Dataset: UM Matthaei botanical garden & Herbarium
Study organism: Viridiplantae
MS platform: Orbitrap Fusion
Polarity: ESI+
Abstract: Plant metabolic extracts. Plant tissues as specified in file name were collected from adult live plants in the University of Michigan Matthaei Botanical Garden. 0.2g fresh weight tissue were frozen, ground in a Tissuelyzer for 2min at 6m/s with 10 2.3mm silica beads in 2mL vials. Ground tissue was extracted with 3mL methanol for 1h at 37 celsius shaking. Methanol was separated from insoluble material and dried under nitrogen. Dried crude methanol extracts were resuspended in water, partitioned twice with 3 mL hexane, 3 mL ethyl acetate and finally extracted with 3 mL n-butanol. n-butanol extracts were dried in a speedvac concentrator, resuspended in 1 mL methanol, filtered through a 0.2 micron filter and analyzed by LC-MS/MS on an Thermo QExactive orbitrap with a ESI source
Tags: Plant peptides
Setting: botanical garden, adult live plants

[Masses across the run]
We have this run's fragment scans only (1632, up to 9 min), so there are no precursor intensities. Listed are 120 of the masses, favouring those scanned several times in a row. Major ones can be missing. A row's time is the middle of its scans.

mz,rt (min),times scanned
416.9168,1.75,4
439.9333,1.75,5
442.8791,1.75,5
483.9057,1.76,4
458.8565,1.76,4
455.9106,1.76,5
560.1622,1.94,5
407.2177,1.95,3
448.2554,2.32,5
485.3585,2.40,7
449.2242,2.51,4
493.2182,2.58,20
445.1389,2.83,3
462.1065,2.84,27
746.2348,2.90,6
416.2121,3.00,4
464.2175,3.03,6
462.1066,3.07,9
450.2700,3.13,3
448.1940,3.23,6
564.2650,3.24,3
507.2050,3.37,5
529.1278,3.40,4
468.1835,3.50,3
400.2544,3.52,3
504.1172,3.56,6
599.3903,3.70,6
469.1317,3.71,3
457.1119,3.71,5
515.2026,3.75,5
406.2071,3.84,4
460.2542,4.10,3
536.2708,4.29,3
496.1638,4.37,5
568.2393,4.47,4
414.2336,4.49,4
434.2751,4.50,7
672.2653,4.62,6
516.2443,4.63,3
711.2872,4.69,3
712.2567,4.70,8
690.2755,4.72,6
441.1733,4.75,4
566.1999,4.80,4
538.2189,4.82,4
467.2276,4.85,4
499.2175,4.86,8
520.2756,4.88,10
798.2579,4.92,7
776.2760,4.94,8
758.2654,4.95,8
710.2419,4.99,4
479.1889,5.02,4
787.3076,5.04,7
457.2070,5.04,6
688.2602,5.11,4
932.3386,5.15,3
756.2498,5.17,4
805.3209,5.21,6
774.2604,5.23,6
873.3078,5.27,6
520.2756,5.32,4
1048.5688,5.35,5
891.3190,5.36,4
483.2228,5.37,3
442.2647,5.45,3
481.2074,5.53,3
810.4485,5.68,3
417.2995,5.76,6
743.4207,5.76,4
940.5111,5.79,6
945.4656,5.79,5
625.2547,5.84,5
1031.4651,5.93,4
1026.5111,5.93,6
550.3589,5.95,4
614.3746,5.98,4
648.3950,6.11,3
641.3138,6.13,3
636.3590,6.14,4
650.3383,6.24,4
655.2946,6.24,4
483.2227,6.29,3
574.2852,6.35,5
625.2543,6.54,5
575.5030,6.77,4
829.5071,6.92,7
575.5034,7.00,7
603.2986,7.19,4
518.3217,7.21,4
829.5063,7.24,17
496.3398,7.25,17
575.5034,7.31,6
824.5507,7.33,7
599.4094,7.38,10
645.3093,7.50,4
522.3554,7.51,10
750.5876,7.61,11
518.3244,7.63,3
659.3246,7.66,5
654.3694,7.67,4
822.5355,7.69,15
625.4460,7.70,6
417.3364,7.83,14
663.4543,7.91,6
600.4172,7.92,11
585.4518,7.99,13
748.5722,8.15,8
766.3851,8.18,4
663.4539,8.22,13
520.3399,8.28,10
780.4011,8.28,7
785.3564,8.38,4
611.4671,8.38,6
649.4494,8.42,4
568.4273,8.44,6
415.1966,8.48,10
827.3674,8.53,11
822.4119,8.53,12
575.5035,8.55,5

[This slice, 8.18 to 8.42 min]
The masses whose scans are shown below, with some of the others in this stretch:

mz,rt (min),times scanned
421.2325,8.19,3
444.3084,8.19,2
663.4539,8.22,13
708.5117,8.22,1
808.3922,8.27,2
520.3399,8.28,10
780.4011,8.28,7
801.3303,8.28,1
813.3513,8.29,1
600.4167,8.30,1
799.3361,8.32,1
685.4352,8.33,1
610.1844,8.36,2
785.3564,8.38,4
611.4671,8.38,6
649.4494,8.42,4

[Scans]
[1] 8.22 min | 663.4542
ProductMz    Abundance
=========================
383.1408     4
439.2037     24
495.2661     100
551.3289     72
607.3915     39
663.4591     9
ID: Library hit: Tris(2,4-di-tert-butylphenyl)phosphate; C42H63O4P; [M+H]+; CC(C)(C)c1ccc(OP(=O)(Oc2ccc(C(C)(C)C)cc2C(C)(C)C)Oc2ccc(C(C)(C)C)cc2C(C)(C)C)c(C(C)(C)C)c1.
Peaks:
  383.1408 = C22H24O4P+
  439.2037 = C26H32O4P+
  495.2661 = C30H40O4P+
  551.3289 = C34H48O4P+
  607.3915 = C38H56O4P+ (C4H8 lost)
  663.4591 = C42H64O4P+ precursor

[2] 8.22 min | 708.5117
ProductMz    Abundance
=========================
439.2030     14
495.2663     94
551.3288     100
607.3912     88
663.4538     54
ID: Neutral losses: C2H7N to 663.4538. Ranked ion formulas (unconfirmed): C44H71NO4P+ 0.25.

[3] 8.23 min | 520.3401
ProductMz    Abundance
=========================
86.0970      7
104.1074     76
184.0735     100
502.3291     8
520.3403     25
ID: lysophosphatidylcholine; LPC 18:2; C26H50NO7P; [M+H]+.
Peaks:
  86.0970 = C5H12N+
  104.1074 = C5H14NO+
  184.0735 = C5H15NO4P+
  502.3291 = C26H49NO6P+ (H2O lost)
  520.3403 = C26H51NO7P+ precursor

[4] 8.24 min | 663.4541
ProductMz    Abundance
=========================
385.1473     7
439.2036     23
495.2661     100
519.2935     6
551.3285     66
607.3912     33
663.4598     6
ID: [M+H]+ of Tris(2,4-di-tert-butylphenyl)phosphate (C42H63O4P); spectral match. CC(C)(C)c1ccc(OP(=O)(Oc2ccc(C(C)(C)C)cc2C(C)(C)C)Oc2ccc(C(C)(C)C)cc2C(C)(C)C)c(C(C)(C)C)c1.
Peaks:
  439.2036 = C26H32O4P+
  495.2661 = C30H40O4P+
  551.3285 = C34H48O4P+
  607.3912 = C38H56O4P+ (C4H8 lost)
  663.4598 = C42H64O4P+ precursor

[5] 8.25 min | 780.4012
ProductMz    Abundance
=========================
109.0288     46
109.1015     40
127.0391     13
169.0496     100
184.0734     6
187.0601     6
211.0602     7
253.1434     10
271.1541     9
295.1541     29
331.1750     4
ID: Ion C36H62NO17+, likely [M+NH4]+ of C36H58O17; structure open. Likely class: Saccharolipids.
Peaks:
  109.0288 = C6H5O2+
  109.1015 = C8H13+
  127.0391 = C6H7O3+
  169.0496 = C8H9O4+
  187.0601 = C8H11O5+
  211.0602 = C10H11O5+
  253.1434 = C14H21O4+
  271.1541 = C14H23O5+
  295.1541 = C16H23O5+
  331.1750 = C16H27O7+

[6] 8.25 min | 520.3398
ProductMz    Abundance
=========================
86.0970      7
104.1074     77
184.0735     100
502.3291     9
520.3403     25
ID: Level 3: LPC 18:2 | C26H50NO7P | [M+H]+.
Peaks:
  86.0970 = C5H12N+
  104.1074 = C5H14NO+
  184.0735 = C5H15NO4P+
  502.3291 = C26H49NO6P+ (H2O lost)
  520.3403 = C26H51NO7P+ precursor

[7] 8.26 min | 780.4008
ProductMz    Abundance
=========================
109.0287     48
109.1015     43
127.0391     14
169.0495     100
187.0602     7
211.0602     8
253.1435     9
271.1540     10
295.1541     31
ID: Ion C36H62NO17+, likely [M+NH4]+ of C36H58O17; structure open. Likely class: Saccharolipids.
Peaks:
  109.0287 = C6H5O2+
  109.1015 = C8H13+
  127.0391 = C6H7O3+
  169.0495 = C8H9O4+
  187.0602 = C8H11O5+
  211.0602 = C10H11O5+
  253.1435 = C14H21O4+
  271.1540 = C14H23O5+
  295.1541 = C16H23O5+

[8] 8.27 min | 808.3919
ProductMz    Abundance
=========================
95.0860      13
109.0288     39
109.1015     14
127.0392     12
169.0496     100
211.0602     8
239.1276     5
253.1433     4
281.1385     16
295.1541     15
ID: Small ions: 169.0496 C8H9O4+, 127.0392 C6H7O3+, 109.1015 C8H13+, 109.0288 C6H5O2+, 95.0860 C7H11+.

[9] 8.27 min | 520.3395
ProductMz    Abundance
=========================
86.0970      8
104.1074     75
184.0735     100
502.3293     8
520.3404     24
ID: Fragments are those of a lysophosphatidylcholine. Mass fits LPC 18:2, C26H50NO7P, as [M+H]+.
Peaks:
  86.0970 = C5H12N+
  104.1074 = C5H14NO+
  184.0735 = C5H15NO4P+
  502.3293 = C26H49NO6P+ (H2O lost)
  520.3404 = C26H51NO7P+ precursor

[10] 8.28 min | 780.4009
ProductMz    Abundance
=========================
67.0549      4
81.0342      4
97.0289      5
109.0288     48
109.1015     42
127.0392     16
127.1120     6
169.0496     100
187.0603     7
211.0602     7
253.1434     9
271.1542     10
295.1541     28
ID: Ion C36H62NO17+, likely [M+NH4]+ of C36H58O17; structure open.
Peaks:
  67.0549 = C5H7+
  81.0342 = C5H5O+
  97.0289 = C5H5O2+
  109.0288 = C6H5O2+
  109.1015 = C8H13+
  127.0392 = C6H7O3+
  127.1120 = C8H15O+
  169.0496 = C8H9O4+
  187.0603 = C8H11O5+
  211.0602 = C10H11O5+
  253.1434 = C14H21O4+
  271.1542 = C14H23O5+
  295.1541 = C16H23O5+

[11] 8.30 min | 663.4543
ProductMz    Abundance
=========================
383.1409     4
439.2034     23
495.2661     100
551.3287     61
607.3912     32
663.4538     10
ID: [M+H]+ of Tris(2,4-di-tert-butylphenyl)phosphate (C42H63O4P); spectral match. CC(C)(C)c1ccc(OP(=O)(Oc2ccc(C(C)(C)C)cc2C(C)(C)C)Oc2ccc(C(C)(C)C)cc2C(C)(C)C)c(C(C)(C)C)c1.
Peaks:
  383.1409 = C22H24O4P+
  439.2034 = C26H32O4P+
  495.2661 = C30H40O4P+
  551.3287 = C34H48O4P+
  607.3912 = C38H56O4P+ (C4H8 lost)
  663.4538 = C42H64O4P+ precursor

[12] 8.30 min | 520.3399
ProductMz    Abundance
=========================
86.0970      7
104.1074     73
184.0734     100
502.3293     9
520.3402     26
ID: lysophosphatidylcholine; LPC 18:2; C26H50NO7P; [M+H]+.
Peaks:
  86.0970 = C5H12N+
  104.1074 = C5H14NO+
  184.0734 = C5H15NO4P+
  502.3293 = C26H49NO6P+ (H2O lost)
  520.3402 = C26H51NO7P+ precursor

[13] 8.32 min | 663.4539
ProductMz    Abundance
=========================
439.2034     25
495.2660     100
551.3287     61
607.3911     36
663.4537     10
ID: Level 2: Tris(2,4-di-tert-butylphenyl)phosphate | C42H63O4P | [M+H]+ | CC(C)(C)c1ccc(OP(=O)(Oc2ccc(C(C)(C)C)cc2C(C)(C)C)Oc2ccc(C(C)(C)C)cc2C(C)(C)C)c(C(C)(C)C)c1.
Peaks:
  439.2034 = C26H32O4P+
  495.2660 = C30H40O4P+
  551.3287 = C34H48O4P+
  607.3911 = C38H56O4P+ (C4H8 lost)
  663.4537 = C42H64O4P+ precursor

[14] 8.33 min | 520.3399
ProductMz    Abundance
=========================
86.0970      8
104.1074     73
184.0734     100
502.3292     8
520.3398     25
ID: Fragments are those of a lysophosphatidylcholine. Mass fits LPC 18:2, C26H50NO7P, as [M+H]+.
Peaks:
  86.0970 = C5H12N+
  104.1074 = C5H14NO+
  184.0734 = C5H15NO4P+
  502.3292 = C26H49NO6P+ (H2O lost)
  520.3398 = C26H51NO7P+ precursor

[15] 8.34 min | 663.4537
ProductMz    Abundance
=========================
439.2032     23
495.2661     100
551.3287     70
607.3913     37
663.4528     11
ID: [M+H]+ of Tris(2,4-di-tert-butylphenyl)phosphate (C42H63O4P); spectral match. CC(C)(C)c1ccc(OP(=O)(Oc2ccc(C(C)(C)C)cc2C(C)(C)C)Oc2ccc(C(C)(C)C)cc2C(C)(C)C)c(C(C)(C)C)c1.
Peaks:
  439.2032 = C26H32O4P+
  495.2661 = C30H40O4P+
  551.3287 = C34H48O4P+
  607.3913 = C38H56O4P+ (C4H8 lost)
  663.4528 = C42H64O4P+ precursor

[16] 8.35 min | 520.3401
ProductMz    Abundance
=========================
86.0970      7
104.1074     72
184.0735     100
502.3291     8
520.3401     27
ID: [M+H]+ of LPC 18:2, C26H50NO7P (rule-based lipid annotation). Double-bond position and branching are not determined.
Peaks:
  86.0970 = C5H12N+
  104.1074 = C5H14NO+
  184.0735 = C5H15NO4P+
  502.3291 = C26H49NO6P+ (H2O lost)
  520.3401 = C26H51NO7P+ precursor

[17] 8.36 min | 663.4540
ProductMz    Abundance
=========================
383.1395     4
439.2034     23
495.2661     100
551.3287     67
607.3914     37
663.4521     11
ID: Level 2: Tris(2,4-di-tert-butylphenyl)phosphate | C42H63O4P | [M+H]+ | C(C)(C)(C)c1ccc(OP(=O)(Oc2ccc(C(C)(C)C)cc2C(C)(C)C)Oc2ccc(C(C)(C)C)cc2C(C)(C)C)c(C(C)(C)C)c1.
Peaks:
  439.2034 = C26H32O4P+
  495.2661 = C30H40O4P+
  551.3287 = C34H48O4P+
  607.3914 = C38H56O4P+ (C4H8 lost)
  663.4521 = C42H64O4P+ precursor

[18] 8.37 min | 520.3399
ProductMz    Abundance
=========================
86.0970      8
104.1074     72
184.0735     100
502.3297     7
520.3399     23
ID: Fragments are those of a lysophosphatidylcholine. Mass fits LPC 18:2, C26H50NO7P, as [M+H]+.
Peaks:
  86.0970 = C5H12N+
  104.1074 = C5H14NO+
  184.0735 = C5H15NO4P+
  502.3297 = C26H49NO6P+ (H2O lost)
  520.3399 = C26H51NO7P+ precursor

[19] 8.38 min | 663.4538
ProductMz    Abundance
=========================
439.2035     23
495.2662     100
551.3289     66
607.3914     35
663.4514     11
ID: Neutral formula C42H63O4P ([M+H]+); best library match Tris(2,4-di-tert-butylphenyl)phosphate, SMILES CC(C)(C)c1ccc(OP(=O)(Oc2ccc(C(C)(C)C)cc2C(C)(C)C)Oc2ccc(C(C)(C)C)cc2C(C)(C)C)c(C(C)(C)C)c1.
Peaks:
  439.2035 = C26H32O4P+
  495.2662 = C30H40O4P+
  551.3289 = C34H48O4P+
  607.3914 = C38H56O4P+ (C4H8 lost)
  663.4514 = C42H64O4P+ precursor

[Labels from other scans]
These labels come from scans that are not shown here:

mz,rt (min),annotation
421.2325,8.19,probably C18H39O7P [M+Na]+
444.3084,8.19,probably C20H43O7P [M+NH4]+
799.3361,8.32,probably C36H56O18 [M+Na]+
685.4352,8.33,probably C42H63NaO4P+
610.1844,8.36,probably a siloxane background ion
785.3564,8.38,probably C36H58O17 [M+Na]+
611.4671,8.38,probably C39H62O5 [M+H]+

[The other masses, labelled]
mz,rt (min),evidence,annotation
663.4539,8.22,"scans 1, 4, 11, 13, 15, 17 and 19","putatively Tris(2,4-di-tert-butylphenyl)phosphate, C42H63O4P [M+H]+, usually a lab contaminant"
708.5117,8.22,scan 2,unlabelled
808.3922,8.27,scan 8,unlabelled
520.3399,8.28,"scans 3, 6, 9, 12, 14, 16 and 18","LPC 18:2, C26H50NO7P [M+H]+"
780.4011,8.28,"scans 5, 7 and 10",probably C36H58O17 [M+NH4]+
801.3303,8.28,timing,probably [M+K]+ of the molecule that gives 780.4011 (C36H58O17)
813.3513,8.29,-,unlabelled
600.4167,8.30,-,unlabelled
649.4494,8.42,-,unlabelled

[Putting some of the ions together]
- At 8.28 min, 2 masses probably come from one molecule, C36H58O17: 780.4011 [M+NH4]+ and 801.3303 [M+K]+.